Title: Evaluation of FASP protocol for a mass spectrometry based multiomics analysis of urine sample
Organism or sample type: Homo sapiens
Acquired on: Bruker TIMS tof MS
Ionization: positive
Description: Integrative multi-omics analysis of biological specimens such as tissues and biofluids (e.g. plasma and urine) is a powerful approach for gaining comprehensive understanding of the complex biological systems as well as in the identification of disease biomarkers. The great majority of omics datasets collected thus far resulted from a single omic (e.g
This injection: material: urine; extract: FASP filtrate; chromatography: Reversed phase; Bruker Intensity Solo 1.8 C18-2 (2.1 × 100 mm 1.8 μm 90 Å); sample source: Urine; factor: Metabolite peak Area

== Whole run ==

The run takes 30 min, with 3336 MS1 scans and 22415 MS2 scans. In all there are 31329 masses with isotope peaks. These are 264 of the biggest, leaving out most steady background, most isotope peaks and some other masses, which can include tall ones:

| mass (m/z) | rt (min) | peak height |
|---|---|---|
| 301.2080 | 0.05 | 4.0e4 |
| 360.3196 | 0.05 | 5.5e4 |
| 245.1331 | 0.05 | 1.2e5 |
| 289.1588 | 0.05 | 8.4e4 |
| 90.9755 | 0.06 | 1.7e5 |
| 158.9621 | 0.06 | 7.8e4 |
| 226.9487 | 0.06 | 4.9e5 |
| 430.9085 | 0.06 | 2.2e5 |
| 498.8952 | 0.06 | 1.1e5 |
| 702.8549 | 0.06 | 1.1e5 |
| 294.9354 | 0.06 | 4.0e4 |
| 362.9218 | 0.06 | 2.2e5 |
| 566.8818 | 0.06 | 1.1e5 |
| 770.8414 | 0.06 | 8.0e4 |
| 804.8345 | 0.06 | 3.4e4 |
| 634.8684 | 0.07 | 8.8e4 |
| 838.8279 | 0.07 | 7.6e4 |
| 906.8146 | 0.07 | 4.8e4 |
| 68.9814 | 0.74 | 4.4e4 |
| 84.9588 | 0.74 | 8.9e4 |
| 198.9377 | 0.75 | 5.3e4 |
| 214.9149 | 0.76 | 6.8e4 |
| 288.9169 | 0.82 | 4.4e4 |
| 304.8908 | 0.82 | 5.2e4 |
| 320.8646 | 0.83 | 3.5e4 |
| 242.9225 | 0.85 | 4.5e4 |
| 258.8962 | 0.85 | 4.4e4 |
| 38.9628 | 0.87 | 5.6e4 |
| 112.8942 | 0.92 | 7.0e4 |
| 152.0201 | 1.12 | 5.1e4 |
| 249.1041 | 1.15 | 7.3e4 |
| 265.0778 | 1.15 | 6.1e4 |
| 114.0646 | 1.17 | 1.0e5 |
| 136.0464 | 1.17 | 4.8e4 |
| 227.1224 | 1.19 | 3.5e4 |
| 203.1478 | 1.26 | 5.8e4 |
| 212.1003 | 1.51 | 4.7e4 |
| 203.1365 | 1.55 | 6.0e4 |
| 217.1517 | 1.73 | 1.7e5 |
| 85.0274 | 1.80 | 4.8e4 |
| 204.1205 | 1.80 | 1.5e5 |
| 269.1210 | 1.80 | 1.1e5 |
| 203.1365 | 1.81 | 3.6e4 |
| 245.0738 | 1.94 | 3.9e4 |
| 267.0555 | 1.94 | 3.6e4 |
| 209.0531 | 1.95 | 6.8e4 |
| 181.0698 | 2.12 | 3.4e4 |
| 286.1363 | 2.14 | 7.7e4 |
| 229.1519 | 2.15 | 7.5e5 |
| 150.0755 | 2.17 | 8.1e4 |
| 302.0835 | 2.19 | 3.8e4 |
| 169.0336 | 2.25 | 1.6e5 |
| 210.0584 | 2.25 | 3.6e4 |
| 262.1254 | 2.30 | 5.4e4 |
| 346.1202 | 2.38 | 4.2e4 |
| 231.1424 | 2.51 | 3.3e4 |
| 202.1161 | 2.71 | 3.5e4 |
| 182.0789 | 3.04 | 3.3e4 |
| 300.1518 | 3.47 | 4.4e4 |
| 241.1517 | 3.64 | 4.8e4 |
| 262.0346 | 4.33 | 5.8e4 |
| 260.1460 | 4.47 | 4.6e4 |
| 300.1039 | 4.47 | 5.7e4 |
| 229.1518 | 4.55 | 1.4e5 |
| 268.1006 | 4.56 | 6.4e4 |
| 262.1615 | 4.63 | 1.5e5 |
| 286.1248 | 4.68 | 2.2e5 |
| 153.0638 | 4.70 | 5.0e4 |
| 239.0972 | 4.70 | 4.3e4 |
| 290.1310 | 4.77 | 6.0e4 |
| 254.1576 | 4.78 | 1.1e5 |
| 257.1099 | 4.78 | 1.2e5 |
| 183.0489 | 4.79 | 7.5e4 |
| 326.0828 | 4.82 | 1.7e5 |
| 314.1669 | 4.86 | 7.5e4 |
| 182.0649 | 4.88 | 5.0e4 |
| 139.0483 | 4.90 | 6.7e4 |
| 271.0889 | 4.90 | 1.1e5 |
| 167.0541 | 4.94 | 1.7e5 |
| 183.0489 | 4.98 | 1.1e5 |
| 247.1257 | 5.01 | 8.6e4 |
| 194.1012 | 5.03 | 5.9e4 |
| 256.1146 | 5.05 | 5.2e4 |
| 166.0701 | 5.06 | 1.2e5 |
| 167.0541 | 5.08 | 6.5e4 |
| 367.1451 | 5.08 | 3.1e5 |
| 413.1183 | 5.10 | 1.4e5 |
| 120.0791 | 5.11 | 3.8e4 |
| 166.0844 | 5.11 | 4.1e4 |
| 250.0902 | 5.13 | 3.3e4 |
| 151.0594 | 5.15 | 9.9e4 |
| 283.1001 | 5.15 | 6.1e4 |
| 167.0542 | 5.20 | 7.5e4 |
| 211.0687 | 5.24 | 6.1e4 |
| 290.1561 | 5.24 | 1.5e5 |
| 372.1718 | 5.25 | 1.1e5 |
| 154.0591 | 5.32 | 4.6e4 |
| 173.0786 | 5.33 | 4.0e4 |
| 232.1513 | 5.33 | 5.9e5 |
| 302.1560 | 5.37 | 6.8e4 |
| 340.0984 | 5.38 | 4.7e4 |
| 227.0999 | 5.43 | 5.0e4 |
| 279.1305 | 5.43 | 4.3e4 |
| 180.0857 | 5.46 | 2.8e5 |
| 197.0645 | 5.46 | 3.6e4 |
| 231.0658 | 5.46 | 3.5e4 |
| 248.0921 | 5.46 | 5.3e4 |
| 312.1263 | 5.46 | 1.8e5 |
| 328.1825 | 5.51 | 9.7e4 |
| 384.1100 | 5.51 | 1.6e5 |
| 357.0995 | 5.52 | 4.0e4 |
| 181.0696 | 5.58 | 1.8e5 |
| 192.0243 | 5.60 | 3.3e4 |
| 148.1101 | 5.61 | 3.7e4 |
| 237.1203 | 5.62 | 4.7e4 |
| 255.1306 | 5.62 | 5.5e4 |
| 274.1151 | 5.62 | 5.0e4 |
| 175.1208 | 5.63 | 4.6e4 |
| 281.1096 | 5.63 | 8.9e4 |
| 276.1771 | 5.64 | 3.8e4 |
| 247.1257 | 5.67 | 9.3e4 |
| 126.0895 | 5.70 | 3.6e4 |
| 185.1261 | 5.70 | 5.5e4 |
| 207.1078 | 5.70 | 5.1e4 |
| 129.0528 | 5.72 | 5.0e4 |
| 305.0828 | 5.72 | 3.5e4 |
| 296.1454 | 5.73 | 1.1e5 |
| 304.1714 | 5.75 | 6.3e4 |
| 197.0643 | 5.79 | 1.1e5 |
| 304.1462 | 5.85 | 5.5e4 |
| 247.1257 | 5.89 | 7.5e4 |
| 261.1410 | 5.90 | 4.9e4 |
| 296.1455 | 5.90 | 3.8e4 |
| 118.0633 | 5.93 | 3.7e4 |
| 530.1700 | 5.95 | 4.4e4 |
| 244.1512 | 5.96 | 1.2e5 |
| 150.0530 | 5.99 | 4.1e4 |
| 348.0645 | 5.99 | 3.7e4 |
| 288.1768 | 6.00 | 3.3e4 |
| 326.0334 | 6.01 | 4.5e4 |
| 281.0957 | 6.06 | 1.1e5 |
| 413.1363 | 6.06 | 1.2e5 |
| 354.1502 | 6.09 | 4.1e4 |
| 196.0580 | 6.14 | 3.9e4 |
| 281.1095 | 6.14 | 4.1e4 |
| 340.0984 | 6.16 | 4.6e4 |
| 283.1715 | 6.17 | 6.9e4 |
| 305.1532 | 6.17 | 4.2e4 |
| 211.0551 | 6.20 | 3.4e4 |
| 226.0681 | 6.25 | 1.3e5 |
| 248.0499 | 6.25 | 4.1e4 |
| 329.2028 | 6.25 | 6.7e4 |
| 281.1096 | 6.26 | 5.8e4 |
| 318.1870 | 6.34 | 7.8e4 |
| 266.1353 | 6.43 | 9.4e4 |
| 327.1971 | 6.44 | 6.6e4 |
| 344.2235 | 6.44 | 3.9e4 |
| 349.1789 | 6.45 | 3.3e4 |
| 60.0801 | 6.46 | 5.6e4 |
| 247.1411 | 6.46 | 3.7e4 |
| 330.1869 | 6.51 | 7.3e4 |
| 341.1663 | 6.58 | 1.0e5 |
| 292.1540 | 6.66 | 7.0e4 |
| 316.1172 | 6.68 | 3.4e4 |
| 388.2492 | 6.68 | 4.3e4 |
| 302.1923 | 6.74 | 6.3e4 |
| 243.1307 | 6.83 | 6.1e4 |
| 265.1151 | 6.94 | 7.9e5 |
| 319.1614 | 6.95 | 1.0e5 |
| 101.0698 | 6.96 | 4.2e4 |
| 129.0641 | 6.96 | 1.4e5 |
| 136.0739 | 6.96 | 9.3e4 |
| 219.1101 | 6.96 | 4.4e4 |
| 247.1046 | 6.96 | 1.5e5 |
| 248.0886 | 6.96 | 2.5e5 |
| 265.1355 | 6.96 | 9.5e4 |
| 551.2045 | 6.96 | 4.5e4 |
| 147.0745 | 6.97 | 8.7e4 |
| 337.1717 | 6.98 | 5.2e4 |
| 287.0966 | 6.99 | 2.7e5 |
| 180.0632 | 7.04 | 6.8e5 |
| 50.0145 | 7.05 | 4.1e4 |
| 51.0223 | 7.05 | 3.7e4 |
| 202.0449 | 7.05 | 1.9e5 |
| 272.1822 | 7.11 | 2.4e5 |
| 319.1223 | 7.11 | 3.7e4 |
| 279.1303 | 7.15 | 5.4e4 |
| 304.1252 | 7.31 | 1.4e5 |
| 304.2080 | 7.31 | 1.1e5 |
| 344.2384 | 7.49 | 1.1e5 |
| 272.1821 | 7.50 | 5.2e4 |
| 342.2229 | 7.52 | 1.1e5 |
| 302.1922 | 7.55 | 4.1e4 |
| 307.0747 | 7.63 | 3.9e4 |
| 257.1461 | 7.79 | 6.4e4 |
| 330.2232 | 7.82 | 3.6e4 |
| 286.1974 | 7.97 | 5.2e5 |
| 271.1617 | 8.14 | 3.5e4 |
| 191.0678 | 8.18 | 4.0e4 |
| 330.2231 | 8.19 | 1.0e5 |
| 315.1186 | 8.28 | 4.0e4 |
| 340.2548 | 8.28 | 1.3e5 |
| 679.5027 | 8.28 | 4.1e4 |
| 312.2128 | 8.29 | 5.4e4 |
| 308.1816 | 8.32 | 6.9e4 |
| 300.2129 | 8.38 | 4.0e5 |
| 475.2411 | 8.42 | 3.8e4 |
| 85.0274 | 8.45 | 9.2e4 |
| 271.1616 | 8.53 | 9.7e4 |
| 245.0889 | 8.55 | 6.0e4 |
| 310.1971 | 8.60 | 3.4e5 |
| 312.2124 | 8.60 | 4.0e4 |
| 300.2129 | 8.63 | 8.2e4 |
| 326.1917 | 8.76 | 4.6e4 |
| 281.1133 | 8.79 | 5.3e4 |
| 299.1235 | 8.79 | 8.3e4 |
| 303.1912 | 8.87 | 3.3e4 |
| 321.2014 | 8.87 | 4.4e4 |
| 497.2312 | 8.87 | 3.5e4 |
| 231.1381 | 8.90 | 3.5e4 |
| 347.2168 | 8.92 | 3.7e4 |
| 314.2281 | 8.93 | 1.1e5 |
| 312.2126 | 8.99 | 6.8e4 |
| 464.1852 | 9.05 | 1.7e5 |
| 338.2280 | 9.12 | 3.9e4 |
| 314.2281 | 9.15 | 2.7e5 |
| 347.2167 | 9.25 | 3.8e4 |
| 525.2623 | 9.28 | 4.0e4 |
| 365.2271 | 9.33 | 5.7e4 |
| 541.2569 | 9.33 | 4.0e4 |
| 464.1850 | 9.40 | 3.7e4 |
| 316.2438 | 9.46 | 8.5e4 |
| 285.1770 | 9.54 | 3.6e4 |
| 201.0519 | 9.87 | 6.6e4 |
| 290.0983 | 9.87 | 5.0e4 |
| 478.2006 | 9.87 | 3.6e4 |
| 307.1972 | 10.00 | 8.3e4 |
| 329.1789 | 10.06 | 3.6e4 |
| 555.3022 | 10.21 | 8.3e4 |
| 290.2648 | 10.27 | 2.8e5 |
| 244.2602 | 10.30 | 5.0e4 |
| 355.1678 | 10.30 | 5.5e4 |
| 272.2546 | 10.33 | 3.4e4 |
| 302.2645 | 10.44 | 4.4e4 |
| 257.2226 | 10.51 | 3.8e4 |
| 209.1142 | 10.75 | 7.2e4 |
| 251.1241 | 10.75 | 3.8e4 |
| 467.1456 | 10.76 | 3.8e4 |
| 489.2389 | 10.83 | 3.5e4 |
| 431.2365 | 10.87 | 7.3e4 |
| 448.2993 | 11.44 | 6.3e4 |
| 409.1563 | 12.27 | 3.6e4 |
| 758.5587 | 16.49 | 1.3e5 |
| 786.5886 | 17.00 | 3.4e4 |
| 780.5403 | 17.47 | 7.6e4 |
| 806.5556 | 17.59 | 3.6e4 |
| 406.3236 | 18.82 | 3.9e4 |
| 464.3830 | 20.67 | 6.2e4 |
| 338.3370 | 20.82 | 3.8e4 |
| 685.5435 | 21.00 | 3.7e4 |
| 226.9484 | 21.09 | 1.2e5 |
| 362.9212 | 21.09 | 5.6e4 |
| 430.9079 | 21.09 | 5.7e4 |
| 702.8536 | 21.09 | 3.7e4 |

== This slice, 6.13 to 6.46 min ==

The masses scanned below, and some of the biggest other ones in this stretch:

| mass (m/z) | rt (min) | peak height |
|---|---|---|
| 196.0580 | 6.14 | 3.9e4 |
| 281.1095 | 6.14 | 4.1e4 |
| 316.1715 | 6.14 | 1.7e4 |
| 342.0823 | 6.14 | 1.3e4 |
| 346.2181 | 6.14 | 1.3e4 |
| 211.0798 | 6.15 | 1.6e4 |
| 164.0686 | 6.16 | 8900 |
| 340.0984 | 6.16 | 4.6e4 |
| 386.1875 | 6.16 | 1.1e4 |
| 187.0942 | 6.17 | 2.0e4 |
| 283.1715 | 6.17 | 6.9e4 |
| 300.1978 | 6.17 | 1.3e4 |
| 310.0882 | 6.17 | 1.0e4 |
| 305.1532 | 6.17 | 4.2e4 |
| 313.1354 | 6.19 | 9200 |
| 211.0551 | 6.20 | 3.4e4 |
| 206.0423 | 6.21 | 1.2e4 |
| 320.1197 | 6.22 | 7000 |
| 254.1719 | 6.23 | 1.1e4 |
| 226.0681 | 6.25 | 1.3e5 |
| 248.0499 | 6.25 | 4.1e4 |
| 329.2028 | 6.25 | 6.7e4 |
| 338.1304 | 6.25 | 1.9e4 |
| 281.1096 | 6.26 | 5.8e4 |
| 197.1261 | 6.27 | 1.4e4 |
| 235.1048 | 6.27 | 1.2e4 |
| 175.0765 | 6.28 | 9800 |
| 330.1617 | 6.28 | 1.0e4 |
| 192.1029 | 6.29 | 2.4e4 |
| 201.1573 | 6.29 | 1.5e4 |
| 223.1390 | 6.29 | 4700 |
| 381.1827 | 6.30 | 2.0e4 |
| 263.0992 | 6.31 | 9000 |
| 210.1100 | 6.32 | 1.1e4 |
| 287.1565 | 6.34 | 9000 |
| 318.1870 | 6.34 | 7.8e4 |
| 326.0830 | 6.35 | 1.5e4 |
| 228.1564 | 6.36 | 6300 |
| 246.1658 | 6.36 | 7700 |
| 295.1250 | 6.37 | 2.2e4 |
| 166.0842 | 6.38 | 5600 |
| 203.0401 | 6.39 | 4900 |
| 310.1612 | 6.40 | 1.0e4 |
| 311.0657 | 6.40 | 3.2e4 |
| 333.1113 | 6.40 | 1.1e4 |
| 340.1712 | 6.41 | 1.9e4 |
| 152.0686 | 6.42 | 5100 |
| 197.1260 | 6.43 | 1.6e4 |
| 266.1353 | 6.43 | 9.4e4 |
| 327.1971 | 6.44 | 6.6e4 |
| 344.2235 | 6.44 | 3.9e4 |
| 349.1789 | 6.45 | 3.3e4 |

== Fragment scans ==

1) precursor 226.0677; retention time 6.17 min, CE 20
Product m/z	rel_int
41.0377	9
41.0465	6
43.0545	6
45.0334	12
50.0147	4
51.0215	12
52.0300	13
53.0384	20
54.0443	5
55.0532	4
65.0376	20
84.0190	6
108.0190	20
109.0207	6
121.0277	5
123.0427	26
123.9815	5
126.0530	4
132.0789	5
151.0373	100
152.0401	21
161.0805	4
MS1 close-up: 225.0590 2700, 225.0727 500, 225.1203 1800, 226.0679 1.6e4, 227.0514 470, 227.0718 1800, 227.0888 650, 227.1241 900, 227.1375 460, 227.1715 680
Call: The ion is C10H12NO5+. (p = 0.99).
Peak formulas, by exact mass: 41.0377 = C3H5+; 43.0545 = C3H7+; 45.0334 = C2H5O+; 51.0215 = C4H3+; 53.0384 = C4H5+; 55.0532 = C4H7+; 65.0376 = C5H5+; 121.0277 = C7H5O2+; 123.0427 = C7H7O2+; 126.0530 = C6H8NO2+; 151.0373 = C8H7O3+ loss of C2H5NO2

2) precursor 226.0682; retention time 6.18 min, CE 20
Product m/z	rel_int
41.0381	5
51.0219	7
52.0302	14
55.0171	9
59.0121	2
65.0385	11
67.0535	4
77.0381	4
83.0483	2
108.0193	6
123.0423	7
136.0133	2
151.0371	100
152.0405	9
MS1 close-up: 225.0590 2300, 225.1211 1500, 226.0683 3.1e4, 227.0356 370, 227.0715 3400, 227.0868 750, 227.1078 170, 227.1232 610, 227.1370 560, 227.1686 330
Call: The ion is C10H12NO5+. (p = 0.99). Likely class: Carboxylic acids and derivatives.
Peak formulas, by exact mass: 41.0381 = C3H5+; 51.0219 = C4H3+; 55.0171 = C3H3O+; 65.0385 = C5H5+; 67.0535 = C5H7+; 123.0423 = C7H7O2+; 151.0371 = C8H7O3+ loss of C2H5NO2

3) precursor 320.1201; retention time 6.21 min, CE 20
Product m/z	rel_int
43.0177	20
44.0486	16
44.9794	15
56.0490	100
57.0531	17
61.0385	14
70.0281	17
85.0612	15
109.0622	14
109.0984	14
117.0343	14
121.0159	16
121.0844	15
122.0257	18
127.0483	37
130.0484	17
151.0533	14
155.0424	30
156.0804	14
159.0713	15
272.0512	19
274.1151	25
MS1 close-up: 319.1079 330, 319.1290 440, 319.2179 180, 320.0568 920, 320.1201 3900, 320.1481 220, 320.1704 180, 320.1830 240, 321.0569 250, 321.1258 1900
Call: Losses from the precursor: CH2O2 to 274.1151. Small ions: 121.0844 C5H13O3+, 70.0281 C3H4NO+, 56.0490 C3H6N+, 44.0486 C2H6N+, 43.0177 C2H3O+.

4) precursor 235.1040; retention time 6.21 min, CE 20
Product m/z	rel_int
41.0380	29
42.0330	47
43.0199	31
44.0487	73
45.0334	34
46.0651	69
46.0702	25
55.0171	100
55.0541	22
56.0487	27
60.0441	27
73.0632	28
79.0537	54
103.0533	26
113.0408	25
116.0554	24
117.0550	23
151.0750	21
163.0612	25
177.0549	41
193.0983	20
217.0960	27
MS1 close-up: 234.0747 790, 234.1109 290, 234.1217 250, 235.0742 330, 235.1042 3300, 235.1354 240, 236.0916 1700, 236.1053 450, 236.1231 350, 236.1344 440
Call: Ion formula probably C12H15N2O3+. A better scan would help confirm this. (p = 0.82).
Peak formulas, by exact mass: 41.0380 = C3H5+; 42.0330 = C2H4N+; 44.0487 = C2H6N+; 45.0334 = C2H5O+; 46.0651 = C2H8N+; 55.0171 = C3H3O+; 55.0541 = C4H7+; 56.0487 = C3H6N+; 60.0441 = C2H6NO+; 73.0632 = C4H9O+; 79.0537 = C6H7+; 103.0533 = C8H7+; 117.0550 = C5H9O3+; 151.0750 = C9H11O2+ loss of C3H4N2O; 177.0549 = C10H9O3+ loss of C2H6N2; 193.0983 = C10H13N2O2+ loss of C2H2O; 217.0960 = C12H13N2O2+ loss of H2O

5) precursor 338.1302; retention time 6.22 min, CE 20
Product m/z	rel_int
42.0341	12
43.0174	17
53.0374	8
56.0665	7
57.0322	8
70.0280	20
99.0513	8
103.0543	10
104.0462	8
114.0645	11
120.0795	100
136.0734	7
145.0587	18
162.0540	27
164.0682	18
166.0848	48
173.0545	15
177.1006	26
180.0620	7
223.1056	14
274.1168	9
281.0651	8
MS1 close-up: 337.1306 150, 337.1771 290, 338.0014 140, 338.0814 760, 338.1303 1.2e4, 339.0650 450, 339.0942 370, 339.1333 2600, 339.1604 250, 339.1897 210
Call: Ion formula probably C15H20N3O6+. A better scan would help confirm this. (p = 0.77).
Peak formulas, by exact mass: 42.0341 = C2H4N+; 43.0174 = C2H3O+; 53.0374 = C4H5+; 57.0322 = C3H5O+; 70.0280 = C3H4NO+; 103.0543 = C8H7+; 114.0645 = C4H8N3O+; 120.0795 = C8H10N+; 136.0734 = C8H10NO+; 145.0587 = C5H9N2O3+; 162.0540 = C9H8NO2+; 164.0682 = C9H10NO2+; 166.0848 = C9H12NO2+; 173.0545 = C6H9N2O4+; 177.1006 = C10H13N2O+; 223.1056 = C11H15N2O3+; 274.1168 = C14H16N3O3+ loss of CH2O2 + H2O
Ranked candidates for C15H19N3O6 [M+H]+: Asp-Gly-Phe, NC(CC(=O)O)C(=O)NCC(=O)NC(Cc1ccccc1)C(=O)O 13%; Gly-Asp-Phe, NCC(=O)NC(CC(=O)O)C(=O)NC(Cc1ccccc1)C(=O)O 6%; not listed 81%

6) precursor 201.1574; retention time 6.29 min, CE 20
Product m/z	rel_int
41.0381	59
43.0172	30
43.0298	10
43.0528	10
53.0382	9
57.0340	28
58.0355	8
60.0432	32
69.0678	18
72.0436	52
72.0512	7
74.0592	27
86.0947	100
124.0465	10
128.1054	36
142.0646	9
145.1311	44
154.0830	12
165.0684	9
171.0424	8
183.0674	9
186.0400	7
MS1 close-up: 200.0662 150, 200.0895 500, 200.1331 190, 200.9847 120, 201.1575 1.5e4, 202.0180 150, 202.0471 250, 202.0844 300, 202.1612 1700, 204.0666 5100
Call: [M+H]+ of C10H20N2O2; a weak lead is CCC(=O)NCCCCCNC(C)=O or something close to it. This structure is predicted, not taken from a compound database. (p = 0.83). Likely class: Carboxylic acids and derivatives.
Peak formulas, by exact mass: 41.0381 = C3H5+; 43.0172 = C2H3O+; 43.0528 = C3H7+; 53.0382 = C4H5+; 57.0340 = C3H5O+; 60.0432 = C2H6NO+; 69.0678 = C5H9+; 72.0436 = C3H6NO+; 74.0592 = C3H8NO+; 86.0947 = C5H12N+; 128.1054 = C7H14NO+ loss of C3H7NO; 145.1311 = C7H17N2O+ loss of C3H4O

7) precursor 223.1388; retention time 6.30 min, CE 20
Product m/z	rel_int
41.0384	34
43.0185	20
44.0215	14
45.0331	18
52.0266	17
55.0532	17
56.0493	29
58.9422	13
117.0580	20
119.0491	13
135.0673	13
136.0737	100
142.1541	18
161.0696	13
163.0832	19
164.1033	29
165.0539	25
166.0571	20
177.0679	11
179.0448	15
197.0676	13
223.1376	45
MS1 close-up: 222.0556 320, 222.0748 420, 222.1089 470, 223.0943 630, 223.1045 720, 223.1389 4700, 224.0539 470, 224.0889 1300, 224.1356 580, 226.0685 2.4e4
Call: Elutes with scan 6, and the two masses fit one molecule, C10H20N2O2, as [M+H]+ there and [M+Na]+ here. The ion is then C10H20N2NaO2+.
Peak formulas, by exact mass: 41.0384 = C3H5+; 43.0185 = C2H3O+; 45.0331 = C2H5O+; 55.0532 = C4H7+; 56.0493 = C3H6N+; 119.0491 = C8H7O+; 163.0832 = C7H12N2NaO+ loss of C3H8O; 164.1033 = C8H15NNaO+ loss of C2H5NO

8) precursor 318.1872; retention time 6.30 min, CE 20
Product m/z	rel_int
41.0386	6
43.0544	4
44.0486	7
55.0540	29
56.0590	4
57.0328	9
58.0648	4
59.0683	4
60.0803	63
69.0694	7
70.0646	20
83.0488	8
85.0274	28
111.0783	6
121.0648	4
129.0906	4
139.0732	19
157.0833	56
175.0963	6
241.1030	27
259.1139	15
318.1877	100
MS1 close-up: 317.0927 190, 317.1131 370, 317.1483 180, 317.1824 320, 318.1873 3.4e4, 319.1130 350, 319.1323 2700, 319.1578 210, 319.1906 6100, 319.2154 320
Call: Fragments are those of a acylcarnitine. Mass fits CAR 8:1;O2, C15H27NO6, as [M+H]+.
Peak formulas, by exact mass: 41.0386 = C3H5+; 43.0544 = C3H7+; 44.0486 = C2H6N+; 55.0540 = C4H7+; 57.0328 = C3H5O+; 58.0648 = C3H8N+; 60.0803 = C3H10N+; 69.0694 = C5H9+; 70.0646 = C4H8N+; 83.0488 = C5H7O+; 85.0274 = C4H5O2+; 111.0783 = C7H11O+; 121.0648 = C8H9O+; 129.0906 = C7H13O2+; 139.0732 = C8H11O2+; 157.0833 = C8H13O3+; 175.0963 = C8H15O4+; 241.1030 = C12H17O5+; 259.1139 = C12H19O6+ loss of C3H9N; 318.1877 = C15H28NO6+ precursor

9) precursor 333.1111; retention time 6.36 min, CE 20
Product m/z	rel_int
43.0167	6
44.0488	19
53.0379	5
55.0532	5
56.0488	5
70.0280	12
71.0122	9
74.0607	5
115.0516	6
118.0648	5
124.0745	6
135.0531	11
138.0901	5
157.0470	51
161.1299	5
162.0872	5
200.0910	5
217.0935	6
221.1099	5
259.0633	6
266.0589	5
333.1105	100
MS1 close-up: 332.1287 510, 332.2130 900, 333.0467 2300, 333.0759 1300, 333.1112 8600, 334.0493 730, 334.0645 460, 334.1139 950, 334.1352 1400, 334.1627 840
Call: Small ions: 74.0607 C3H8NO+, 71.0122 C3H3O2+, 70.0280 C3H4NO+, 56.0488 C3H6N+, 55.0532 C4H7+, 44.0488 C2H6N+, 43.0167 C2H3O+.

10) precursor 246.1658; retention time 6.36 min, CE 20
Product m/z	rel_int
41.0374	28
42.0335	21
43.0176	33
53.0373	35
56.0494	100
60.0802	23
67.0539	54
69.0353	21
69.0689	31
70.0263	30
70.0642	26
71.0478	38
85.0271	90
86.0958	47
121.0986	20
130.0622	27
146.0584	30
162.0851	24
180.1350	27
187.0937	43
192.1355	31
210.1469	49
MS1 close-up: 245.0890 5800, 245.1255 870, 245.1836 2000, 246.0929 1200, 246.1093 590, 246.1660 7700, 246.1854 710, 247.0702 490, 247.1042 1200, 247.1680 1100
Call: Ion formula probably C12H24NO4+. A better scan would help confirm this. (p = 0.87).
Peak formulas, by exact mass: 41.0374 = C3H5+; 42.0335 = C2H4N+; 43.0176 = C2H3O+; 53.0373 = C4H5+; 56.0494 = C3H6N+; 60.0802 = C3H10N+; 67.0539 = C5H7+; 69.0689 = C5H9+; 70.0642 = C4H8N+; 71.0478 = C4H7O+; 85.0271 = C4H5O2+; 86.0958 = C5H12N+; 121.0986 = C9H13+; 187.0937 = C9H15O4+ loss of C3H9N; 192.1355 = C12H18NO+ loss of 3 H2O; 210.1469 = C12H20NO2+ loss of 2 H2O

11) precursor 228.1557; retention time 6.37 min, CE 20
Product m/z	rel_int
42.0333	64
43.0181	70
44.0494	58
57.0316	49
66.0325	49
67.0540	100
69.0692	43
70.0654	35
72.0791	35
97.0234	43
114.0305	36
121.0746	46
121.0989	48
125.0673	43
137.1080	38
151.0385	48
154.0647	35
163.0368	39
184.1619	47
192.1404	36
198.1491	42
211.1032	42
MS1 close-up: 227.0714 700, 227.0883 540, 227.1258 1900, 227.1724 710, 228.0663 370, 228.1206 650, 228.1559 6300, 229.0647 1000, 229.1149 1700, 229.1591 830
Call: Ion formula probably C12H22NO3+. A better scan would help confirm this. (p = 0.81).
Peak formulas, by exact mass: 42.0333 = C2H4N+; 43.0181 = C2H3O+; 44.0494 = C2H6N+; 57.0316 = C3H5O+; 66.0325 = C4H4N+; 67.0540 = C5H7+; 69.0692 = C5H9+; 70.0654 = C4H8N+; 72.0791 = C4H10N+; 121.0989 = C9H13+; 198.1491 = C11H20NO2+ loss of CH2O

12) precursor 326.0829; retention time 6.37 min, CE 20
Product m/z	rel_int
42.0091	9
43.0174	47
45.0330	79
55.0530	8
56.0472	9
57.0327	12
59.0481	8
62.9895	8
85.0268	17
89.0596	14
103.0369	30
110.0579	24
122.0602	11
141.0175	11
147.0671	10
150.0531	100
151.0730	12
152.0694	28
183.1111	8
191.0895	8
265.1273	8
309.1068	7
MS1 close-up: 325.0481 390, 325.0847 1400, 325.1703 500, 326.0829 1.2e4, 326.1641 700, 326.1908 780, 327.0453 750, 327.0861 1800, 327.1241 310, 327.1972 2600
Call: Ion formula probably C14H16NO8+. A better scan would help confirm this. (p = 0.84).
Peak formulas, by exact mass: 43.0174 = C2H3O+; 45.0330 = C2H5O+; 55.0530 = C4H7+; 57.0327 = C3H5O+; 59.0481 = C3H7O+; 85.0268 = C4H5O2+; 89.0596 = C4H9O2+; 103.0369 = C4H7O3+; 110.0579 = C6H8NO+; 122.0602 = C7H8NO+; 141.0175 = C6H5O4+; 150.0531 = C8H8NO2+; 151.0730 = C9H11O2+; 152.0694 = C8H10NO2+

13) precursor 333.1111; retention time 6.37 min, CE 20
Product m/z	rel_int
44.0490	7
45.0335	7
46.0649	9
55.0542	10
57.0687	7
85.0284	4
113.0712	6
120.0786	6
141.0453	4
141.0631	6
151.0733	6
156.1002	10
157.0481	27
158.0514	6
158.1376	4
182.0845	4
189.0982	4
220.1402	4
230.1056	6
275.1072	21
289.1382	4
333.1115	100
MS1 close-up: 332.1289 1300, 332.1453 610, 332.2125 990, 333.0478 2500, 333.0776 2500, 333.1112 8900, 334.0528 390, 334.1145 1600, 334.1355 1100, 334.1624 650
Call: Small ions: 113.0712 C5H9N2O+, 57.0687 C4H9+, 55.0542 C4H7+, 46.0649 C2H8N+, 45.0335 C2H5O+, 44.0490 C2H6N+.

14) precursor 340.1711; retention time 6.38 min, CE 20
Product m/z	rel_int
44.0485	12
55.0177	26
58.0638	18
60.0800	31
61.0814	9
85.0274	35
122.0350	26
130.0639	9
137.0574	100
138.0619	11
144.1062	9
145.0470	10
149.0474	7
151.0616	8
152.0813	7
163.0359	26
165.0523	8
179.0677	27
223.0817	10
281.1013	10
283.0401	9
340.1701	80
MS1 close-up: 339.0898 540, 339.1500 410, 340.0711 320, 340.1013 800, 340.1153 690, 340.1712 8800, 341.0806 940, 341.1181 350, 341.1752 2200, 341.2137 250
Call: Ion formula probably C17H26NO6+. A better scan would help confirm this. (p = 0.80).
Peak formulas, by exact mass: 44.0485 = C2H6N+; 55.0177 = C3H3O+; 58.0638 = C3H8N+; 60.0800 = C3H10N+; 85.0274 = C4H5O2+; 130.0639 = C9H8N+; 137.0574 = C8H9O2+; 145.0470 = C6H9O4+; 165.0523 = C9H9O3+; 179.0677 = C10H11O3+; 281.1013 = C14H17O6+ loss of C3H9N; 340.1701 = C17H26NO6+ precursor

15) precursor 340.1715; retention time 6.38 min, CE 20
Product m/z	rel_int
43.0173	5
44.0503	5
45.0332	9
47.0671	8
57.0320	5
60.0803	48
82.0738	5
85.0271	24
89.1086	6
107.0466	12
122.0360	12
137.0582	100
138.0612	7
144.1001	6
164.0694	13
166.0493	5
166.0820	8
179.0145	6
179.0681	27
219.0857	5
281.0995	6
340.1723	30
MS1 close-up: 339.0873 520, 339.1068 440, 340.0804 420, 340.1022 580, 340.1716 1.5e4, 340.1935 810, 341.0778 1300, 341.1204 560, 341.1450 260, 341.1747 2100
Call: Ion formula probably C17H26NO6+. A better scan would help confirm this. (p = 0.77).
Peak formulas, by exact mass: 43.0173 = C2H3O+; 44.0503 = C2H6N+; 45.0332 = C2H5O+; 57.0320 = C3H5O+; 60.0803 = C3H10N+; 85.0271 = C4H5O2+; 137.0582 = C8H9O2+; 144.1001 = C7H14NO2+; 164.0694 = C9H10NO2+; 166.0493 = C8H8NO3+; 179.0681 = C10H11O3+; 219.0857 = C9H15O6+; 281.0995 = C14H17O6+ loss of C3H9N; 340.1723 = C17H26NO6+ precursor

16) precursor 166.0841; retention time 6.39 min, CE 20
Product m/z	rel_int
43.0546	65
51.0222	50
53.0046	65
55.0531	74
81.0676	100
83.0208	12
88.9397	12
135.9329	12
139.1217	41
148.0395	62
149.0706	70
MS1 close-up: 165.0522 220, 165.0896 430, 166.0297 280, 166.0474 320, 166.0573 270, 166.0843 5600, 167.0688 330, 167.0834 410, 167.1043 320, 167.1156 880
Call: Ion formula probably C9H12NO2+. A better scan would help confirm this. (p = 0.80).
Peak formulas, by exact mass: 43.0546 = C3H7+; 51.0222 = C4H3+; 55.0531 = C4H7+; 81.0676 = C6H9+ loss of C3H3NO2

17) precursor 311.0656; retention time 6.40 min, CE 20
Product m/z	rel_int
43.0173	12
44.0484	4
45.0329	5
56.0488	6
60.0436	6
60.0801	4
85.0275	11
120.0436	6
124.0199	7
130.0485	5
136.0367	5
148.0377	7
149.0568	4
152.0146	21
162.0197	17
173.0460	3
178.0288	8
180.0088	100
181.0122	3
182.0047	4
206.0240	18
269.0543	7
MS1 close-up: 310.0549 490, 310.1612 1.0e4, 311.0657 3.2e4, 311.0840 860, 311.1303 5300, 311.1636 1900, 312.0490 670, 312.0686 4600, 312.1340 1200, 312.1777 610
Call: C13H15N2O5S+; most likely C13H14N2O5S as [M+H]+. No structure assigned. (p = 0.96).
Peak formulas, by exact mass: 43.0173 = C2H3O+; 45.0329 = C2H5O+; 56.0488 = C3H6N+; 60.0436 = C2H6NO+; 85.0275 = C4H5O2+; 120.0436 = C7H6NO+; 124.0199 = C6H6NS+; 130.0485 = C5H8NO3+; 148.0377 = C8H6NO2+; 152.0146 = C7H6NOS+

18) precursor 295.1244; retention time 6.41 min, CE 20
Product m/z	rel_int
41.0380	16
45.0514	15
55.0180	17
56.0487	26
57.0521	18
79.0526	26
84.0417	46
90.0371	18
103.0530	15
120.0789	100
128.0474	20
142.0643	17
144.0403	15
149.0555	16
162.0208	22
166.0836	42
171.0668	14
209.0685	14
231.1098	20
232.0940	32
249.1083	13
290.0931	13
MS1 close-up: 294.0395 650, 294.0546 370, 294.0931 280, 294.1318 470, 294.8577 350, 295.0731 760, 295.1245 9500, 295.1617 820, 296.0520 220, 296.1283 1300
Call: Tentatively Glutamylphenylalanine, NC(CCC(=O)NC(Cc1ccccc1)C(=O)O)C(=O)O (C14H18N2O5, [M+H]+). (p = 0.61).
Peak formulas, by exact mass: 41.0380 = C3H5+; 55.0180 = C3H3O+; 56.0487 = C3H6N+; 79.0526 = C6H7+; 103.0530 = C8H7+; 120.0789 = C8H10N+; 128.0474 = C9H6N+; 142.0643 = C10H8N+; 149.0555 = C4H9N2O4+; 166.0836 = C9H12NO2+; 209.0685 = C13H9N2O+; 231.1098 = C13H15N2O2+ loss of CH2O2 + H2O; 232.0940 = C13H14NO3+ loss of CH5NO2
Ranked candidates for C14H18N2O5 [M+H]+: Glutamylphenylalanine, NC(CCC(=O)NC(Cc1ccccc1)C(=O)O)C(=O)O 61%; not listed 39%

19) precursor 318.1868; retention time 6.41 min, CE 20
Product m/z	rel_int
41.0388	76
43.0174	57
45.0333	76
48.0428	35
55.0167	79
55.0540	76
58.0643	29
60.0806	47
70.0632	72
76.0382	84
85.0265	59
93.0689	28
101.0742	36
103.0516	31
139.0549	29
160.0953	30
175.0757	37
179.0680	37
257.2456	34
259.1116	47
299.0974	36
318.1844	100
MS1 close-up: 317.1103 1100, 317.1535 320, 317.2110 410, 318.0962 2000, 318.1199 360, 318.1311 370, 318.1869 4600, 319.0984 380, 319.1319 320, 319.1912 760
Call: Losses from the precursor: C3H9N to 259.1116. Small ions: 76.0382 C2H6NO2+, 70.0632 C4H8N+, 60.0806 C3H10N+, 58.0643 C3H8N+, 55.0540 C4H7+, 55.0167 C3H3O+, 45.0333 C2H5O+, 43.0174 C2H3O+, 41.0388 C3H5+. Commonly read as 70.0632 (proline immonium), though other structures fit.

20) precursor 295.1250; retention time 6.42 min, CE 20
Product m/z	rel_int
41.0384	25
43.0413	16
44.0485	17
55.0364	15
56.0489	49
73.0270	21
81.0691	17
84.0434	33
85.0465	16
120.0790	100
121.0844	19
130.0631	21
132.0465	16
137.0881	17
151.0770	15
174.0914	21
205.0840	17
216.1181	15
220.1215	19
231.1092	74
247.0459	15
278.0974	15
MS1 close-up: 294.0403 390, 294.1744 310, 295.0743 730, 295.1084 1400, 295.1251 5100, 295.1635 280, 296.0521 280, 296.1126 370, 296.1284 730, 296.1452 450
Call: Tentatively Glutamylphenylalanine, NC(CCC(=O)NC(Cc1ccccc1)C(=O)O)C(=O)O (C14H18N2O5, [M+H]+). (p = 0.58). Likely class: Carboxylic acids and derivatives. A better scan would help confirm this.
Peak formulas, by exact mass: 41.0384 = C3H5+; 44.0485 = C2H6N+; 56.0489 = C3H6N+; 73.0270 = C3H5O2+; 81.0691 = C6H9+; 84.0434 = C4H6NO+; 120.0790 = C8H10N+; 130.0631 = C9H8N+; 174.0914 = C11H12NO+; 205.0840 = C12H13O3+ loss of C2H6N2O2
Ranked candidates for C14H18N2O5 [M+H]+: Glutamylphenylalanine, NC(CCC(=O)NC(Cc1ccccc1)C(=O)O)C(=O)O 58%; not listed 42%

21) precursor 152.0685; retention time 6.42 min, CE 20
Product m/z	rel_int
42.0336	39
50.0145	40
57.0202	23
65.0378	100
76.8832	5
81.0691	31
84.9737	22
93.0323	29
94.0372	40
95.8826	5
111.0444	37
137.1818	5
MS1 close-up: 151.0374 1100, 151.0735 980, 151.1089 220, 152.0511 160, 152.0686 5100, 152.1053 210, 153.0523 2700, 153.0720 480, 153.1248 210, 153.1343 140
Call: The ion is C8H10NO2+. (p = 0.91).
Peak formulas, by exact mass: 42.0336 = C2H4N+; 65.0378 = C5H5+ loss of C3H5NO2; 81.0691 = C6H9+ loss of C2HNO2; 93.0323 = C6H5O+ loss of C2H5NO; 111.0444 = C6H7O2+ loss of C2H3N

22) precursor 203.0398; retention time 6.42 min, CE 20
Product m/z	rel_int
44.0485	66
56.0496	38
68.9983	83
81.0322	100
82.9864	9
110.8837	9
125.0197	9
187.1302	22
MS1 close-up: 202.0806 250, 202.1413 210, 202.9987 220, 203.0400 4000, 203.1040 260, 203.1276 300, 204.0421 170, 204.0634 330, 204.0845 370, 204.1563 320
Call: Small ions: 44.0485 C2H6N+.

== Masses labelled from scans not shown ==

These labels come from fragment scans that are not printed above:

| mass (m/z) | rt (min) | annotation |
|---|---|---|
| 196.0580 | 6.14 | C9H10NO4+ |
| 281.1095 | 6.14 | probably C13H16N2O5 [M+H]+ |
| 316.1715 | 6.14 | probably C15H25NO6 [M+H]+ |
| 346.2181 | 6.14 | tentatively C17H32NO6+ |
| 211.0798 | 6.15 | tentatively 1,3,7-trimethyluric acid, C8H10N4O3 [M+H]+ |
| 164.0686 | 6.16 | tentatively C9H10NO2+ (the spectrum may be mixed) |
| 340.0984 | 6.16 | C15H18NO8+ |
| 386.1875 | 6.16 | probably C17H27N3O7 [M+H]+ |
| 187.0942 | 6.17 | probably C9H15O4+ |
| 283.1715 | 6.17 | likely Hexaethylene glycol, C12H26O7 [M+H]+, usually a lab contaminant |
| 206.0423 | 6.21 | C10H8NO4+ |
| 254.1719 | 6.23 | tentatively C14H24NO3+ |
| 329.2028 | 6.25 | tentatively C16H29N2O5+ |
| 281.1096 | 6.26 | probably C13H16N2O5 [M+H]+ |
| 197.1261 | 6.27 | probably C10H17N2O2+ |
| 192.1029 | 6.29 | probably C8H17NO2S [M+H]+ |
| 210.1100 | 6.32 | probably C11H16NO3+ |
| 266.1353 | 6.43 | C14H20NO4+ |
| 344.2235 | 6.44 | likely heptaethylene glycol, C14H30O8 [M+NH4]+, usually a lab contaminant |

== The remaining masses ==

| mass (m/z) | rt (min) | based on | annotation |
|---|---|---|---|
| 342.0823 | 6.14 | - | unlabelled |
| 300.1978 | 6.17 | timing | probably [M+NH4]+ of the molecule that gives 283.1715 (likely Hexaethylene glycol), usually a lab contaminant |
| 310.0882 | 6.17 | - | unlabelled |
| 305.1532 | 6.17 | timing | probably [M+Na]+ of the molecule that gives 283.1715 (likely Hexaethylene glycol), usually a lab contaminant |
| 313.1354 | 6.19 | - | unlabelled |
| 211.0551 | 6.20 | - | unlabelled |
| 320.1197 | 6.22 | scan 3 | unlabelled |
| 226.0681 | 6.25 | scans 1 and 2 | C10H12NO5+ |
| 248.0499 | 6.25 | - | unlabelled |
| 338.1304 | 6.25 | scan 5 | tentatively C15H20N3O6+ |
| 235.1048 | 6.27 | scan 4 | tentatively C12H15N2O3+ |
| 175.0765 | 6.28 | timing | probably [M+H-NH3]+ of the molecule that gives 192.1029 (C8H17NO2S) |
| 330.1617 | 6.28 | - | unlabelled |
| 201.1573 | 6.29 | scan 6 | tentatively CCC(=O)NCCCCCNC(C)=O or an isomer, C10H20N2O2 [M+H]+ |
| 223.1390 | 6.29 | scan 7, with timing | probably [M+Na]+ of the molecule that gives 201.1573 (tentatively CCC(=O)NCCCCCNC(C)=O or an isomer) |
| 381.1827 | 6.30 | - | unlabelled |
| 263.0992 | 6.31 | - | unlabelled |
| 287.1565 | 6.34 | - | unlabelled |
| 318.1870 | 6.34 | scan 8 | CAR 8:1;O2, C15H27NO6 [M+H]+ |
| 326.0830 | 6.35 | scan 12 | tentatively C14H16NO8+ |
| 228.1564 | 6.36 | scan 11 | tentatively C12H22NO3+ |
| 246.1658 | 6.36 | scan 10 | tentatively C12H24NO4+ |
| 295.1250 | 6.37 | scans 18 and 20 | tentatively Glutamylphenylalanine, C14H18N2O5 [M+H]+ |
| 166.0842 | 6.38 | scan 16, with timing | C9H12NO2+, probably an in-source fragment of the molecule that gives 295.1250 (tentatively Glutamylphenylalanine) |
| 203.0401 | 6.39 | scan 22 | unlabelled |
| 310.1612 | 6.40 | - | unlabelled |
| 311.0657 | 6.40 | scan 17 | probably C13H14N2O5S [M+H]+ |
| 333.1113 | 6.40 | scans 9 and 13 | unlabelled |
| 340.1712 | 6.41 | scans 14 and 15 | tentatively C17H26NO6+ |
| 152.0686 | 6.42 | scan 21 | C8H10NO2+ |
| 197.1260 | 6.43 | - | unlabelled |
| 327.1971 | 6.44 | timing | probably [M+H]+ of the molecule that gives 344.2235 (likely heptaethylene glycol), usually a lab contaminant |
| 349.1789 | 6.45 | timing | probably [M+Na]+ of the molecule that gives 344.2235 (likely heptaethylene glycol), usually a lab contaminant |

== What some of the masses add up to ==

- At 6.17 min, 3 masses probably come from one molecule, likely Hexaethylene glycol (C12H26O7), usually a lab contaminant: 283.1715 [M+H]+, 305.1532 [M+Na]+ and 300.1978 [M+NH4]+.
- At 6.29 min, 2 masses probably come from one molecule, tentatively CCC(=O)NCCCCCNC(C)=O or an isomer (C10H20N2O2): 201.1573 [M+H]+ and 223.1390 [M+Na]+.
- At 6.29 min, 2 masses probably come from one molecule, C8H17NO2S: 192.1029 [M+H]+ and 175.0765 [M+H-NH3]+.
- At 6.37 min, 2 masses probably come from one molecule, tentatively Glutamylphenylalanine (C14H18N2O5): 295.1250 [M+H]+ and 166.0842 fragment.
- At 6.44 min, 3 masses probably come from one molecule, likely heptaethylene glycol (C14H30O8), usually a lab contaminant: 344.2235 [M+NH4]+, 327.1971 [M+H]+ and 349.1789 [M+Na]+.